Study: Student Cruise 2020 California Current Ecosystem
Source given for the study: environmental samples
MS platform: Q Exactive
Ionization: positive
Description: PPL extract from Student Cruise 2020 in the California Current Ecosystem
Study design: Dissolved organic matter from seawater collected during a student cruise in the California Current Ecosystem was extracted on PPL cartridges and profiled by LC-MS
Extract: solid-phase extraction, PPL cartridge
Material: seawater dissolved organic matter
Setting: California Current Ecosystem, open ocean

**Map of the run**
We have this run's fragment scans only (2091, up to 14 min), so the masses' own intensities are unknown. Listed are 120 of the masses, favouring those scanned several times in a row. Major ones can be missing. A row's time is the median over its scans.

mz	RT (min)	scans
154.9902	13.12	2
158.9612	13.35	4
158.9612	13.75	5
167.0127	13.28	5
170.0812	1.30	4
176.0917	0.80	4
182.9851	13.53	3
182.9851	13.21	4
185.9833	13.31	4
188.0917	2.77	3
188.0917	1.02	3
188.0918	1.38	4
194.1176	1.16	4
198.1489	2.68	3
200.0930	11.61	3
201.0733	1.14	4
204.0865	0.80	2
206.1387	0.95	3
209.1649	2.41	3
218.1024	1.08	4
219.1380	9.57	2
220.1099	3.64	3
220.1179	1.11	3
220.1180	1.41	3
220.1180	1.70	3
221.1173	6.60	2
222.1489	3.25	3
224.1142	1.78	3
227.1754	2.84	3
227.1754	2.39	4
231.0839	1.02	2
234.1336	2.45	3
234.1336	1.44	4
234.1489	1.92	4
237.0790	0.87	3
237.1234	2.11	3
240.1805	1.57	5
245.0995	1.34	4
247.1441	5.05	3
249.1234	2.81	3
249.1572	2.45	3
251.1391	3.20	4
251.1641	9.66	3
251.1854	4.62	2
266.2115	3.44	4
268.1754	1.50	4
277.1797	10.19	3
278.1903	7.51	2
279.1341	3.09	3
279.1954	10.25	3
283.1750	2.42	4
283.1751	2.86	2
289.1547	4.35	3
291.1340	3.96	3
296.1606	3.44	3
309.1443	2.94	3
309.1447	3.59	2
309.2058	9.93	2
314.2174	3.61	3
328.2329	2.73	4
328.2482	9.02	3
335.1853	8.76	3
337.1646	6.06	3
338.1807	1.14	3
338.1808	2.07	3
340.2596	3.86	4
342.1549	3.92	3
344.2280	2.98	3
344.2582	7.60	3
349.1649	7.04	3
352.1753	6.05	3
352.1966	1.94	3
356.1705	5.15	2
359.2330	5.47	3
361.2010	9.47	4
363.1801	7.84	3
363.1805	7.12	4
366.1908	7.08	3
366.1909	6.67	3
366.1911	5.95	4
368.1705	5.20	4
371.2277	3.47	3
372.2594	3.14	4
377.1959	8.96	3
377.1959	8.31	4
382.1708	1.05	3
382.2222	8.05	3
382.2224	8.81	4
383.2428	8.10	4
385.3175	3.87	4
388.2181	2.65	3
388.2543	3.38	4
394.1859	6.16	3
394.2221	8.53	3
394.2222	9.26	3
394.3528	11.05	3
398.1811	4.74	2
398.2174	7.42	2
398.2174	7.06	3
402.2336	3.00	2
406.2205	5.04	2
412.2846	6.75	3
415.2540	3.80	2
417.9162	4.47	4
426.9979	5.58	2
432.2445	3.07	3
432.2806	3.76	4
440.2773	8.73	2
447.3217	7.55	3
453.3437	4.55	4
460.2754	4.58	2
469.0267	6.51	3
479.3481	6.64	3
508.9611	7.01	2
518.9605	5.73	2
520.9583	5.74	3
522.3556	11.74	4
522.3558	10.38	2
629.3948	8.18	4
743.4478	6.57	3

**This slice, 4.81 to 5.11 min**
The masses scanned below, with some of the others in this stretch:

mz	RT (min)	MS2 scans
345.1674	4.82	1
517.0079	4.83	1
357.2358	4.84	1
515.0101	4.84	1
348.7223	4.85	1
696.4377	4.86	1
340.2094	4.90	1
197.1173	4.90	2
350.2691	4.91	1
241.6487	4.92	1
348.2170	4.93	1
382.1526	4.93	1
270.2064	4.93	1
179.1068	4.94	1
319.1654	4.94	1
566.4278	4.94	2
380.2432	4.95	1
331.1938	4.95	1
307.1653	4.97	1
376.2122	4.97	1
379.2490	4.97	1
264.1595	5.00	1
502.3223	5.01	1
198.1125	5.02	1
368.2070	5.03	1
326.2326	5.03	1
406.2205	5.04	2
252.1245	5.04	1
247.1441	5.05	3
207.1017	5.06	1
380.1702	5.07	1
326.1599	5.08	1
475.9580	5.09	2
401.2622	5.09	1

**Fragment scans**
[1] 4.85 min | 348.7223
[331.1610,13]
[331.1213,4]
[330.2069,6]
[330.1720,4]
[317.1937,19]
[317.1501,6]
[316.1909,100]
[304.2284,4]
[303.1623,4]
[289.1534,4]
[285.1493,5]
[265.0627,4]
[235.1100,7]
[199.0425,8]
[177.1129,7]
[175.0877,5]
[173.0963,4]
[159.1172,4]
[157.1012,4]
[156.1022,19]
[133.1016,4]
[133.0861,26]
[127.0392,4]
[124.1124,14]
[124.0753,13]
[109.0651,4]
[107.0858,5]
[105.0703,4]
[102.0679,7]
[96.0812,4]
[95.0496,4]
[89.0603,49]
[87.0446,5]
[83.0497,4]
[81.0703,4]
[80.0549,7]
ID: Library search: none. No formula scored well. Small ions: 124.1124 C8H14N+, 89.0603 C4H9O2+, 87.0446 C4H7O2+.

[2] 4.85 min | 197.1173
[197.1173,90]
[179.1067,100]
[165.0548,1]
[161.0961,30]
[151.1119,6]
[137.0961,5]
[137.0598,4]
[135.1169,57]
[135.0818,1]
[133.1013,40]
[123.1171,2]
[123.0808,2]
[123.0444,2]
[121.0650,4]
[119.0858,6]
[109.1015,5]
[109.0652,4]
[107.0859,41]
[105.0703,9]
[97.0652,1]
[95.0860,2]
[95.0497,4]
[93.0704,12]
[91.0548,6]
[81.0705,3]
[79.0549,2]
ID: Level 2: Loliolide | C11H16O3 | [M+H]+ | C1(=O)C=C2C(C)(C)CC(O)CC2(C)O1. Belongs to Organoheterocyclic compounds > Benzofurans.
Peaks: 79.0549 = C6H7+ (loss of C5H10O3); 81.0705 = C6H9+ (loss of C5H8O3); 91.0548 = C7H7+ (loss of C4H10O3); 93.0704 = C7H9+ (loss of C4H8O3); 95.0497 = C6H7O+ (loss of C5H10O2); 95.0860 = C7H11+ (loss of C4H6O3); 105.0703 = C8H9+ (loss of C3H8O3); 107.0859 = C8H11+ (loss of C3H6O3); 109.0652 = C7H9O+ (loss of C4H8O2); 109.1015 = C8H13+ (loss of C3H4O3); 119.0858 = C9H11+ (loss of C2H6O3); 121.0650 = C8H9O+ (loss of C3H8O2); 123.0444 = C7H7O2+ (loss of C4H10O); 123.0808 = C8H11O+ (loss of C3H6O2); 123.1171 = C9H15+ (loss of C2H2O3); 135.0818 = C9H11O+ (loss of C2H6O2); 135.1169 = C10H15+ (loss of CH2O3); 137.0598 = C8H9O2+ (loss of C3H8O); 137.0961 = C9H13O+ (loss of C2H4O2); 151.1119 = C10H15O+ (loss of CH2O2); 161.0961 = C11H13O+ (loss of 2 H2O); 179.1067 = C11H15O2+ (loss of H2O); 197.1173 = precursor

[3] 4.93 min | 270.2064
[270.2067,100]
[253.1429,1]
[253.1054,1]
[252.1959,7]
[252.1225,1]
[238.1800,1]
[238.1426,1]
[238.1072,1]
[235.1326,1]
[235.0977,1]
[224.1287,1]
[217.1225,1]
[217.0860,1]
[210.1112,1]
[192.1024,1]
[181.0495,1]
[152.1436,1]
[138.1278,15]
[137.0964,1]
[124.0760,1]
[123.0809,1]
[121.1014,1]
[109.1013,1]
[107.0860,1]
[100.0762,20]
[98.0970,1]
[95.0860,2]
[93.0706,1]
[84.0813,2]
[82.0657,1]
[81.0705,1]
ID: Composition C15H28NO3+; not identified further.
Peaks: 81.0705 = C6H9+ (loss of C9H19NO3); 84.0813 = C5H10N+ (loss of C10H18O3); 93.0706 = C7H9+ (loss of C8H19NO3); 95.0860 = C7H11+ (loss of C8H17NO3); 98.0970 = C6H12N+ (loss of C9H16O3); 100.0762 = C5H10NO+ (loss of C10H18O2); 123.0809 = C8H11O+ (loss of C7H17NO2); 124.0760 = C7H10NO+ (loss of C8H18O2); 137.0964 = C9H13O+ (loss of C6H15NO2); 138.1278 = C9H16N+ (loss of C6H12O3); 252.1959 = C15H26NO2+ (loss of H2O); 270.2067 = precursor

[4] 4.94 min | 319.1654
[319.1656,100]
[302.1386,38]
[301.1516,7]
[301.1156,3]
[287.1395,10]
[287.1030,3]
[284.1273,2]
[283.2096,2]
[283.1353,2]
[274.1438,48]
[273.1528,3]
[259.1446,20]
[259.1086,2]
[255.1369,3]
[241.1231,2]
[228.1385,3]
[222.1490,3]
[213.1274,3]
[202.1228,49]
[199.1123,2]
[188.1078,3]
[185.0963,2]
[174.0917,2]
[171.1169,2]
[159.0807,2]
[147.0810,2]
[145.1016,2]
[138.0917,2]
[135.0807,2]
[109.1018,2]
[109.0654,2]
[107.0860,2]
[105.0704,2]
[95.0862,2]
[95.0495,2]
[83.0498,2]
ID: C17H23N2O4+; most likely C17H22N2O4 as [M+H]+. No structure assigned.
Peaks: 95.0495 = C6H7O+; 95.0862 = C7H11+; 105.0704 = C8H9+; 107.0860 = C8H11+; 109.0654 = C7H9O+; 135.0807 = C9H11O+ (loss of C8H12N2O3); 138.0917 = C8H12NO+ (loss of C9H11NO3); 145.1016 = C11H13+ (loss of C6H10N2O4); 147.0810 = C10H11O+ (loss of C7H12N2O3); 159.0807 = C11H11O+ (loss of C6H12N2O3); 171.1169 = C13H15+ (loss of C4H8N2O4); 174.0917 = C11H12NO+ (loss of C6H11NO3); 185.0963 = C13H13O+ (loss of C4H10N2O3); 188.1078 = C12H14NO+ (loss of C5H9NO3); 199.1123 = C14H15O+ (loss of C3H8N2O3); 202.1228 = C13H16NO+ (loss of C4H7NO3); 213.1274 = C15H17O+ (loss of C2H6N2O3); 222.1490 = C13H20NO2+ (loss of C4H3NO2); 228.1385 = C15H18NO+ (loss of C2H5NO3); 241.1231 = C16H17O2+ (loss of CH6N2O2); 259.1086 = C14H15N2O3+ (loss of C3H8O); 259.1446 = C15H19N2O2+ (loss of C2H4O2); 274.1438 = C16H20NO3+ (loss of CH3NO); 287.1395 = C16H19N2O3+ (loss of CH4O); 302.1386 = C17H20NO4+ (loss of NH3); 319.1656 = precursor

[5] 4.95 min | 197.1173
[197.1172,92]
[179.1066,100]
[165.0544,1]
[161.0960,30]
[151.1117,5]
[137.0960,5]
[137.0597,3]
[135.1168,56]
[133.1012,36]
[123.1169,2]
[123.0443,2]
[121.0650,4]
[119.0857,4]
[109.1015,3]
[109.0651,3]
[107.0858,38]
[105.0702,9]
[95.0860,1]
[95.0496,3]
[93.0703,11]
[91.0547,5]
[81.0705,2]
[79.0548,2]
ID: Level 2: Loliolide | C11H16O3 | [M+H]+ | CC1(C)CC(O)CC2(C)OC(=O)C=C12. Class: Organoheterocyclic compounds / Benzofurans.
Peaks: 79.0548 = C6H7+ (loss of C5H10O3); 81.0705 = C6H9+ (loss of C5H8O3); 91.0547 = C7H7+ (loss of C4H10O3); 93.0703 = C7H9+ (loss of C4H8O3); 95.0496 = C6H7O+ (loss of C5H10O2); 95.0860 = C7H11+ (loss of C4H6O3); 105.0702 = C8H9+ (loss of C3H8O3); 107.0858 = C8H11+ (loss of C3H6O3); 109.0651 = C7H9O+ (loss of C4H8O2); 109.1015 = C8H13+ (loss of C3H4O3); 119.0857 = C9H11+ (loss of C2H6O3); 121.0650 = C8H9O+ (loss of C3H8O2); 123.0443 = C7H7O2+ (loss of C4H10O); 123.1169 = C9H15+ (loss of C2H2O3); 135.1168 = C10H15+ (loss of CH2O3); 137.0597 = C8H9O2+ (loss of C3H8O); 137.0960 = C9H13O+ (loss of C2H4O2); 151.1117 = C10H15O+ (loss of CH2O2); 161.0960 = C11H13O+ (loss of 2 H2O); 179.1066 = C11H15O2+ (loss of H2O); 197.1172 = precursor

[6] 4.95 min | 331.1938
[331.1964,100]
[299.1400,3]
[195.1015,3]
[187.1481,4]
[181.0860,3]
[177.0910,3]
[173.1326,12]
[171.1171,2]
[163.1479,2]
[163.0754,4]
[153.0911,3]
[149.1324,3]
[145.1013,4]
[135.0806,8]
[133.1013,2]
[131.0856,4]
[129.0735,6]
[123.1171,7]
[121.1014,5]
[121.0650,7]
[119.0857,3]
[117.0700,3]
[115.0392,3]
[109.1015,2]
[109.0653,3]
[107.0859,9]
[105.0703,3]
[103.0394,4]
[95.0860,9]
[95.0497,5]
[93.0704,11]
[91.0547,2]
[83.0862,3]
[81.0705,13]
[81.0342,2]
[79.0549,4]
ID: Formula only (level 4): C17H30O4S, [M+H]+.
Peaks: 79.0549 = C6H7+; 81.0342 = C5H5O+; 81.0705 = C6H9+; 83.0862 = C6H11+; 91.0547 = C7H7+; 93.0704 = C7H9+; 95.0497 = C6H7O+; 95.0860 = C7H11+; 103.0394 = C4H7O3+; 105.0703 = C8H9+; 107.0859 = C8H11+; 109.0653 = C7H9O+; 109.1015 = C8H13+; 115.0392 = C5H7O3+; 117.0700 = C9H9+; 119.0857 = C9H11+; 121.0650 = C8H9O+; 121.1014 = C9H13+; 123.1171 = C9H15+; 129.0735 = C7H13S+; 131.0856 = C10H11+; 135.0806 = C9H11O+; 145.1013 = C11H13+; 149.1324 = C11H17+ (loss of C6H14O4S); 153.0911 = C9H13O2+ (loss of C8H18O2S); 163.0754 = C10H11O2+; 163.1479 = C12H19+ (loss of C5H12O4S); 171.1171 = C13H15+; 173.1326 = C13H17+; 177.0910 = C11H13O2+; 181.0860 = C10H13O3+; 187.1481 = C14H19+; 195.1015 = C11H15O3+; 331.1964 = precursor

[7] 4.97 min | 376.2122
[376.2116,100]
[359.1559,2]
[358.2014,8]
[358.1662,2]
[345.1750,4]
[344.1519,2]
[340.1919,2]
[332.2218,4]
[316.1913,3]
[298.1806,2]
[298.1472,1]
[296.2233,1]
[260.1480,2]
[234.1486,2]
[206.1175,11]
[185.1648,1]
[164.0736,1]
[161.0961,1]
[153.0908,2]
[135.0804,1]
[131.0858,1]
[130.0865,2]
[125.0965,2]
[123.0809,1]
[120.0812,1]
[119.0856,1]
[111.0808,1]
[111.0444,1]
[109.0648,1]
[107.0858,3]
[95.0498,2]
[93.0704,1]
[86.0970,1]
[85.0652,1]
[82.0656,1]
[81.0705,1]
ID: Composition C21H30NO5+; not identified further.
Peaks: 81.0705 = C6H9+; 82.0656 = C5H8N+; 85.0652 = C5H9O+; 86.0970 = C5H12N+; 93.0704 = C7H9+; 95.0498 = C6H7O+; 107.0858 = C8H11+; 109.0648 = C7H9O+; 111.0444 = C6H7O2+; 111.0808 = C7H11O+; 119.0856 = C9H11+; 120.0812 = C8H10N+; 123.0809 = C8H11O+; 125.0965 = C8H13O+; 130.0865 = C6H12NO2+; 131.0858 = C10H11+; 135.0804 = C9H11O+; 153.0908 = C9H13O2+; 161.0961 = C11H13O+; 206.1175 = C12H16NO2+ (loss of C9H14O3); 298.1806 = C19H24NO2+ (loss of C2H6O3); 316.1913 = C19H26NO3+ (loss of C2H4O2); 340.1919 = C21H26NO3+ (loss of 2 H2O); 358.2014 = C21H28NO4+ (loss of H2O); 376.2116 = precursor

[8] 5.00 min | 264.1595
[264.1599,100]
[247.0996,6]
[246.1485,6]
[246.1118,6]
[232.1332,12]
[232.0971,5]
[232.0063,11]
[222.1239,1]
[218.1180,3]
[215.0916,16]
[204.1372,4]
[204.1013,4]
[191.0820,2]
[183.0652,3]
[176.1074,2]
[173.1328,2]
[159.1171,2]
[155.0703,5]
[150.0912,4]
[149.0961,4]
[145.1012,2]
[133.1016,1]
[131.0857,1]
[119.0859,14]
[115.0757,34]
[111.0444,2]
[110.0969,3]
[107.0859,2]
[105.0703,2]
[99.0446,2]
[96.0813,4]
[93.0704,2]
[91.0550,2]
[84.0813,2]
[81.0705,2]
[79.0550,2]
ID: Composition C15H22NO3+; not identified further.
Peaks: 79.0550 = C6H7+ (loss of C9H15NO3); 81.0705 = C6H9+ (loss of C9H13NO3); 84.0813 = C5H10N+ (loss of C10H12O3); 91.0550 = C7H7+ (loss of C8H15NO3); 93.0704 = C7H9+ (loss of C8H13NO3); 96.0813 = C6H10N+ (loss of C9H12O3); 99.0446 = C5H7O2+ (loss of C10H15NO); 105.0703 = C8H9+ (loss of C7H13NO3); 107.0859 = C8H11+ (loss of C7H11NO3); 110.0969 = C7H12N+ (loss of C8H10O3); 111.0444 = C6H7O2+ (loss of C9H15NO); 115.0757 = C6H11O2+ (loss of C9H11NO); 119.0859 = C9H11+ (loss of C6H11NO3); 131.0857 = C10H11+ (loss of C5H11NO3); 145.1012 = C11H13+ (loss of C4H9NO3); 149.0961 = C10H13O+ (loss of C5H9NO2); 150.0912 = C9H12NO+ (loss of C6H10O2); 155.0703 = C8H11O3+ (loss of C7H11N); 159.1171 = C12H15+ (loss of C3H7NO3); 173.1328 = C13H17+ (loss of C2H5NO3); 176.1074 = C11H14NO+ (loss of C4H8O2); 218.1180 = C13H16NO2+ (loss of C2H6O); 232.1332 = C14H18NO2+ (loss of CH4O); 264.1599 = precursor

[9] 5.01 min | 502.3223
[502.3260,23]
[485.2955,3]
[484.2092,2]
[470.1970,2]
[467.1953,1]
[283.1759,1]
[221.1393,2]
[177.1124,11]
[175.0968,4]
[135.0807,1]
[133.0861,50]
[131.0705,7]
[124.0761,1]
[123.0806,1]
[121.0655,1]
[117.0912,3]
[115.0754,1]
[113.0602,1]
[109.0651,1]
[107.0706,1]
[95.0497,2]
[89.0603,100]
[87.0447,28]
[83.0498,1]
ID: Composition C22H48NO11+; not identified further.
Possible structures (probability): NCCOCCOCCOCCOCCOCCOCCOCCOCCOCCOCCO as [M+H]+ (0.14); C=COCCOCCOCCOCCOCCOCCOCCOCCOCCOCCO as [M+NH4]+ (0.14); 1,4,7,10,13,16,19,22,25,28,31-undecaoxacyclotritriacontane, C1COCCOCCOCCOCCOCCOCCOCCOCCOCCOCCO1 as [M+NH4]+ (0.06); CC(C)(C)OC(=O)COCCOCCOCCOCCOCCOCCOCCOCCO as [M+NH4]+ (0.03); something else (0.63)
Peaks: 87.0447 = C4H7O2+; 89.0603 = C4H9O2+; 131.0705 = C6H11O3+; 175.0968 = C8H15O4+; 177.1124 = C8H17O4+; 502.3260 = precursor

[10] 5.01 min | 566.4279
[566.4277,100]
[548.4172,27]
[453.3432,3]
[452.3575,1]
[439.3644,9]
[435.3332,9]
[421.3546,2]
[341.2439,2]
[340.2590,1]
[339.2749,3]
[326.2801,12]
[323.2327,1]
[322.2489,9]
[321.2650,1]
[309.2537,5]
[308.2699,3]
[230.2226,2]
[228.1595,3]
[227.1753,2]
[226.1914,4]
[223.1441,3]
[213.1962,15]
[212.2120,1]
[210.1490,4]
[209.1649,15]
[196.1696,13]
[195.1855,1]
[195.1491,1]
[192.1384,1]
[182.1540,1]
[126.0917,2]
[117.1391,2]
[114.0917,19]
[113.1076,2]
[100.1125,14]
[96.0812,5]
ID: C30H56N5O5+; most likely C30H55N5O5 as [M+H]+. No structure assigned. Class: Lactams.
Peaks: 96.0812 = C6H10N+; 100.1125 = C6H14N+; 113.1076 = C6H13N2+; 114.0917 = C6H12NO+; 117.1391 = C6H17N2+; 126.0917 = C7H12NO+; 195.1491 = C11H19N2O+; 195.1855 = C12H23N2+; 196.1696 = C12H22NO+; 209.1649 = C12H21N2O+; 210.1490 = C12H20NO2+; 213.1962 = C12H25N2O+; 223.1441 = C12H19N2O2+; 226.1914 = C12H24N3O+; 227.1753 = C12H23N2O2+; 228.1595 = C12H22NO3+; 230.2226 = C12H28N3O+; 308.2699 = C18H34N3O+; 309.2537 = C18H33N2O2+; 322.2489 = C18H32N3O2+; 326.2801 = C18H36N3O2+; 341.2439 = C18H33N2O4+; 421.3546 = C24H45N4O2+ (loss of C6H11NO3); 435.3332 = C24H43N4O3+ (loss of C6H13NO2); 439.3644 = C24H47N4O3+ (loss of C6H9NO2); 548.4172 = C30H54N5O4+ (loss of H2O); 566.4277 = precursor

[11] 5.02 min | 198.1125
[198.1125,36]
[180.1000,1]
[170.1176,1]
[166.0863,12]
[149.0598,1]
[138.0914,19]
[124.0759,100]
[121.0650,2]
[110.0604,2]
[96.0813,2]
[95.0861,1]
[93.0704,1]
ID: C10H16NO3+; most likely C10H15NO3 as [M+H]+. No structure assigned.
Peaks: 124.0759 = C7H10NO+ (loss of C3H6O2); 138.0914 = C8H12NO+ (loss of C2H4O2); 166.0863 = C9H12NO2+ (loss of CH4O); 198.1125 = precursor

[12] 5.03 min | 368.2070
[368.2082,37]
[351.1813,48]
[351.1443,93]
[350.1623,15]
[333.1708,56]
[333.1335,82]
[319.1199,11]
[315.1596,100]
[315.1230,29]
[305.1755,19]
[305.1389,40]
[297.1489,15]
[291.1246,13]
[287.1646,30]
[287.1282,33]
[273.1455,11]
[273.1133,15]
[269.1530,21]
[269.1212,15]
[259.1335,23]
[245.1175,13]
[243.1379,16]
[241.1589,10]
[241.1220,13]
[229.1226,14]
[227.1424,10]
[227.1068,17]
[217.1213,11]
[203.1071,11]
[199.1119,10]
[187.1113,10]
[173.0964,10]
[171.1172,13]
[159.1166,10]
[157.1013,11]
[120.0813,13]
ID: C19H30NO6+; most likely C19H26O6 as [M+NH4]+. No structure assigned.
Peaks: 157.1013 = C12H13+; 159.1166 = C12H15+; 171.1172 = C13H15+ (loss of C6H15NO6); 173.0964 = C12H13O+ (loss of C7H17NO5); 199.1119 = C14H15O+; 203.1071 = C13H15O2+ (loss of C6H15NO4); 241.1589 = C17H21O+; 243.1379 = C16H19O2+; 259.1335 = C16H19O3+; 273.1133 = C16H17O4+; 287.1282 = C17H19O4+; 287.1646 = C18H23O3+; 291.1246 = C16H19O5+; 297.1489 = C19H21O3+; 305.1389 = C17H21O5+; 305.1755 = C18H25O4+ (loss of CH5NO2); 315.1596 = C19H23O4+ (loss of 2 H2O + NH3); 333.1708 = C19H25O5+ (loss of H2O + NH3); 351.1813 = C19H27O6+ (loss of NH3); 368.2082 = precursor

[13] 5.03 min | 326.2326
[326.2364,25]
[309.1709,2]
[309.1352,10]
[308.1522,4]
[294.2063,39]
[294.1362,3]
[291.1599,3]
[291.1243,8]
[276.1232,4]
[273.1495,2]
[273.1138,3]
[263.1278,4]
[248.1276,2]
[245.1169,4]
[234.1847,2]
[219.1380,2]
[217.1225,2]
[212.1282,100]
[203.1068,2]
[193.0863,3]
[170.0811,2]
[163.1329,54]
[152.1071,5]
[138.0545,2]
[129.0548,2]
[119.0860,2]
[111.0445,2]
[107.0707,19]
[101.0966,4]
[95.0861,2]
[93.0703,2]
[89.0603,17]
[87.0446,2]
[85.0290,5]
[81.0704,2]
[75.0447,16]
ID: Composition C18H32NO4+; not identified further.
Peaks: 75.0447 = C3H7O2+; 85.0290 = C4H5O2+; 101.0966 = C6H13O+; 107.0707 = C4H11O3+; 152.1071 = C9H14NO+ (loss of C9H18O3); 163.1329 = C8H19O3+ (loss of C10H13NO); 212.1282 = C11H18NO3+ (loss of C7H14O); 294.2063 = C17H28NO3+ (loss of CH4O); 326.2364 = precursor

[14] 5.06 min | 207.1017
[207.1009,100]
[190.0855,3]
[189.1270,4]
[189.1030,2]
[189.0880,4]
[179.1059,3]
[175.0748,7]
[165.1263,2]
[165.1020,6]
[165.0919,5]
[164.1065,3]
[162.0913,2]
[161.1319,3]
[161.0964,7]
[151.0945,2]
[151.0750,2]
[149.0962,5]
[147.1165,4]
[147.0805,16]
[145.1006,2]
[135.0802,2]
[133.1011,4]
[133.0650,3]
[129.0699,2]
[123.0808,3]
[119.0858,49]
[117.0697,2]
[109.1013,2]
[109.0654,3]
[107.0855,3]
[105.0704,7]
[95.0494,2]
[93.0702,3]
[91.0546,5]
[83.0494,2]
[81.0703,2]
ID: Composition C12H15O3+; not identified further.
Peaks: 83.0494 = C5H7O+ (loss of C7H8O2); 91.0546 = C7H7+ (loss of C5H8O3); 93.0702 = C7H9+ (loss of C5H6O3); 105.0704 = C8H9+ (loss of C4H6O3); 107.0855 = C8H11+ (loss of C4H4O3); 109.0654 = C7H9O+ (loss of C5H6O2); 109.1013 = C8H13+ (loss of C4H2O3); 117.0697 = C9H9+ (loss of C3H6O3); 119.0858 = C9H11+ (loss of C3H4O3); 123.0808 = C8H11O+ (loss of C4H4O2); 133.0650 = C9H9O+ (loss of C3H6O2); 147.0805 = C10H11O+ (loss of C2H4O2); 149.0962 = C10H13O+ (loss of C2H2O2); 161.0964 = C11H13O+ (loss of CH2O2); 165.0919 = C10H13O2+ (loss of C2H2O); 207.1009 = precursor

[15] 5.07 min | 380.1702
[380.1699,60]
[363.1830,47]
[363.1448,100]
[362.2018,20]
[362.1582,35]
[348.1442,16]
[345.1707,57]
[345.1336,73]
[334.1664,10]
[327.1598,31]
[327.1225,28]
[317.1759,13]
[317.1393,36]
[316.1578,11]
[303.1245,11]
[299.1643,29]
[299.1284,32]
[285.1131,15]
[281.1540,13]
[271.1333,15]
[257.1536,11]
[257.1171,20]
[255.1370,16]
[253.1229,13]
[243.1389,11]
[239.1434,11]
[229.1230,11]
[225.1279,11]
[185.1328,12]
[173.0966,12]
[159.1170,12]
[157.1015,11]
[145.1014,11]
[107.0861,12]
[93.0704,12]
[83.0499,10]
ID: C19H26NO7+; most likely C19H22O7 as [M+NH4]+. No structure assigned.
Peaks: 83.0499 = C5H7O+; 93.0704 = C7H9+; 107.0861 = C8H11+; 145.1014 = C11H13+; 157.1015 = C12H13+; 159.1170 = C12H15+; 173.0966 = C12H13O+; 185.1328 = C14H17+ (loss of C5H9NO7); 225.1279 = C16H17O+ (loss of C3H9NO6); 229.1230 = C15H17O2+ (loss of C4H9NO5); 239.1434 = C17H19O+ (loss of C2H7NO6); 243.1389 = C16H19O2+ (loss of C3H7NO5); 253.1229 = C17H17O2+; 257.1171 = C16H17O3+ (loss of C3H9NO4); 257.1536 = C17H21O2+ (loss of C2H5NO5); 271.1333 = C17H19O3+ (loss of C2H7NO4); 285.1131 = C17H17O4+; 299.1284 = C18H19O4+; 303.1245 = C17H19O5+ (loss of C2H7NO2); 317.1393 = C18H21O5+ (loss of CH5NO2); 327.1225 = C19H19O5+ (loss of 2 H2O + NH3); 334.1664 = C18H24NO5+ (loss of CH2O2); 345.1336 = C19H21O6+ (loss of H2O + NH3); 348.1442 = C18H22NO6+ (loss of CH4O); 363.1448 = C19H23O7+ (loss of NH3); 380.1699 = precursor

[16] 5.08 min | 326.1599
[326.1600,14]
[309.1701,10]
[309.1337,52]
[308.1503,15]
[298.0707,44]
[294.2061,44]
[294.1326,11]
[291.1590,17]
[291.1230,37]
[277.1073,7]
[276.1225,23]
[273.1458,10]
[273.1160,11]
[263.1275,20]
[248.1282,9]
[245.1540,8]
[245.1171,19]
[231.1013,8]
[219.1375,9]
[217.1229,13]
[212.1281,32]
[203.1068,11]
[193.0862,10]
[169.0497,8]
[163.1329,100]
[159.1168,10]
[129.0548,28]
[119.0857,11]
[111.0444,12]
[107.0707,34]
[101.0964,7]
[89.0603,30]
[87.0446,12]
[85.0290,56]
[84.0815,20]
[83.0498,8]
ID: Composition C16H24NO6+; not identified further.
Peaks: 83.0498 = C5H7O+; 85.0290 = C4H5O2+; 87.0446 = C4H7O2+; 89.0603 = C4H9O2+; 101.0964 = C6H13O+; 107.0707 = C4H11O3+; 111.0444 = C6H7O2+; 119.0857 = C9H11+; 129.0548 = C6H9O3+ (loss of C10H15NO3); 159.1168 = C12H15+ (loss of C4H9NO6); 163.1329 = C8H19O3+ (loss of C8H5NO3); 169.0497 = C8H9O4+ (loss of C8H15NO2); 193.0862 = C11H13O3+ (loss of C5H11NO3); 203.1068 = C13H15O2+ (loss of C3H9NO4); 212.1281 = C11H18NO3+ (loss of C5H6O3); 217.1229 = C14H17O2+ (loss of C2H7NO4); 231.1013 = C14H15O3+; 245.1171 = C15H17O3+; 248.1282 = C14H18NO3+ (loss of C2H6O3); 277.1073 = C15H17O5+; 291.1230 = C16H19O5+ (loss of H2O + NH3); 308.1503 = C16H22NO5+ (loss of H2O); 309.1337 = C16H21O6+ (loss of NH3); 326.1600 = precursor

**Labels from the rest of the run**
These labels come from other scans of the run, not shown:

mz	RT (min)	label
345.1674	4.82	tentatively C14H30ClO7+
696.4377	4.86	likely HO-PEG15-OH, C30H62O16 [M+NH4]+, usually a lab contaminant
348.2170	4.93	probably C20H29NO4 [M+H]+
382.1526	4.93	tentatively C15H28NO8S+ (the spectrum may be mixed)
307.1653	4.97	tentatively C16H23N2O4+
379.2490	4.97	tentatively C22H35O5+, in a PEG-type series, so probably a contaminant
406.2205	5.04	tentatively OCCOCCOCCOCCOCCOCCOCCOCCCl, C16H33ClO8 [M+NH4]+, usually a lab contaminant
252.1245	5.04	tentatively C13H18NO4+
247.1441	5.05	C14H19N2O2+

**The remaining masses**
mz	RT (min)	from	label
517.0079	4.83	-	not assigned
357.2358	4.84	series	likely an ethoxylated polymer, one of a series with steps of C2H4O
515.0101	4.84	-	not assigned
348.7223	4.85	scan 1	not assigned
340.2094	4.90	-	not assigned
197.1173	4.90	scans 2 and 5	putatively Loliolide, C11H16O3 [M+H]+
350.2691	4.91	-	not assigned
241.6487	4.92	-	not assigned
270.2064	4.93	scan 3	C15H28NO3+
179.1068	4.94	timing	probably [M+H-H2O]+ of the molecule that gives 197.1173 (putatively Loliolide)
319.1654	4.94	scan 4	probably C17H22N2O4 [M+H]+
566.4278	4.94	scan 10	probably C30H55N5O5 [M+H]+
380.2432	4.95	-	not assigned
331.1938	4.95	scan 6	probably C17H30O4S [M+H]+
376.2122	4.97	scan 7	C21H30NO5+
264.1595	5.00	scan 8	C15H22NO3+
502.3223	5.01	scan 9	C22H48NO11+, in a PEG-type series, so probably a contaminant
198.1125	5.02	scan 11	probably C10H15NO3 [M+H]+
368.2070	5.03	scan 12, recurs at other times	probably C19H26O6 [M+NH4]+ (perhaps background, or a peak's tail)
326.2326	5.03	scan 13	C18H32NO4+
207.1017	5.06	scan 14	C12H15O3+
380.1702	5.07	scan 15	probably C19H22O7 [M+NH4]+
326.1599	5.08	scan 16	C16H24NO6+
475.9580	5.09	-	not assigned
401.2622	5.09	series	likely an ethoxylated polymer, one of a series with steps of C2H4O

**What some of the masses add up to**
- At 4.90 min, 2 masses probably come from one molecule, putatively Loliolide (C11H16O3): 197.1173 [M+H]+ and 179.1068 [M+H-H2O]+.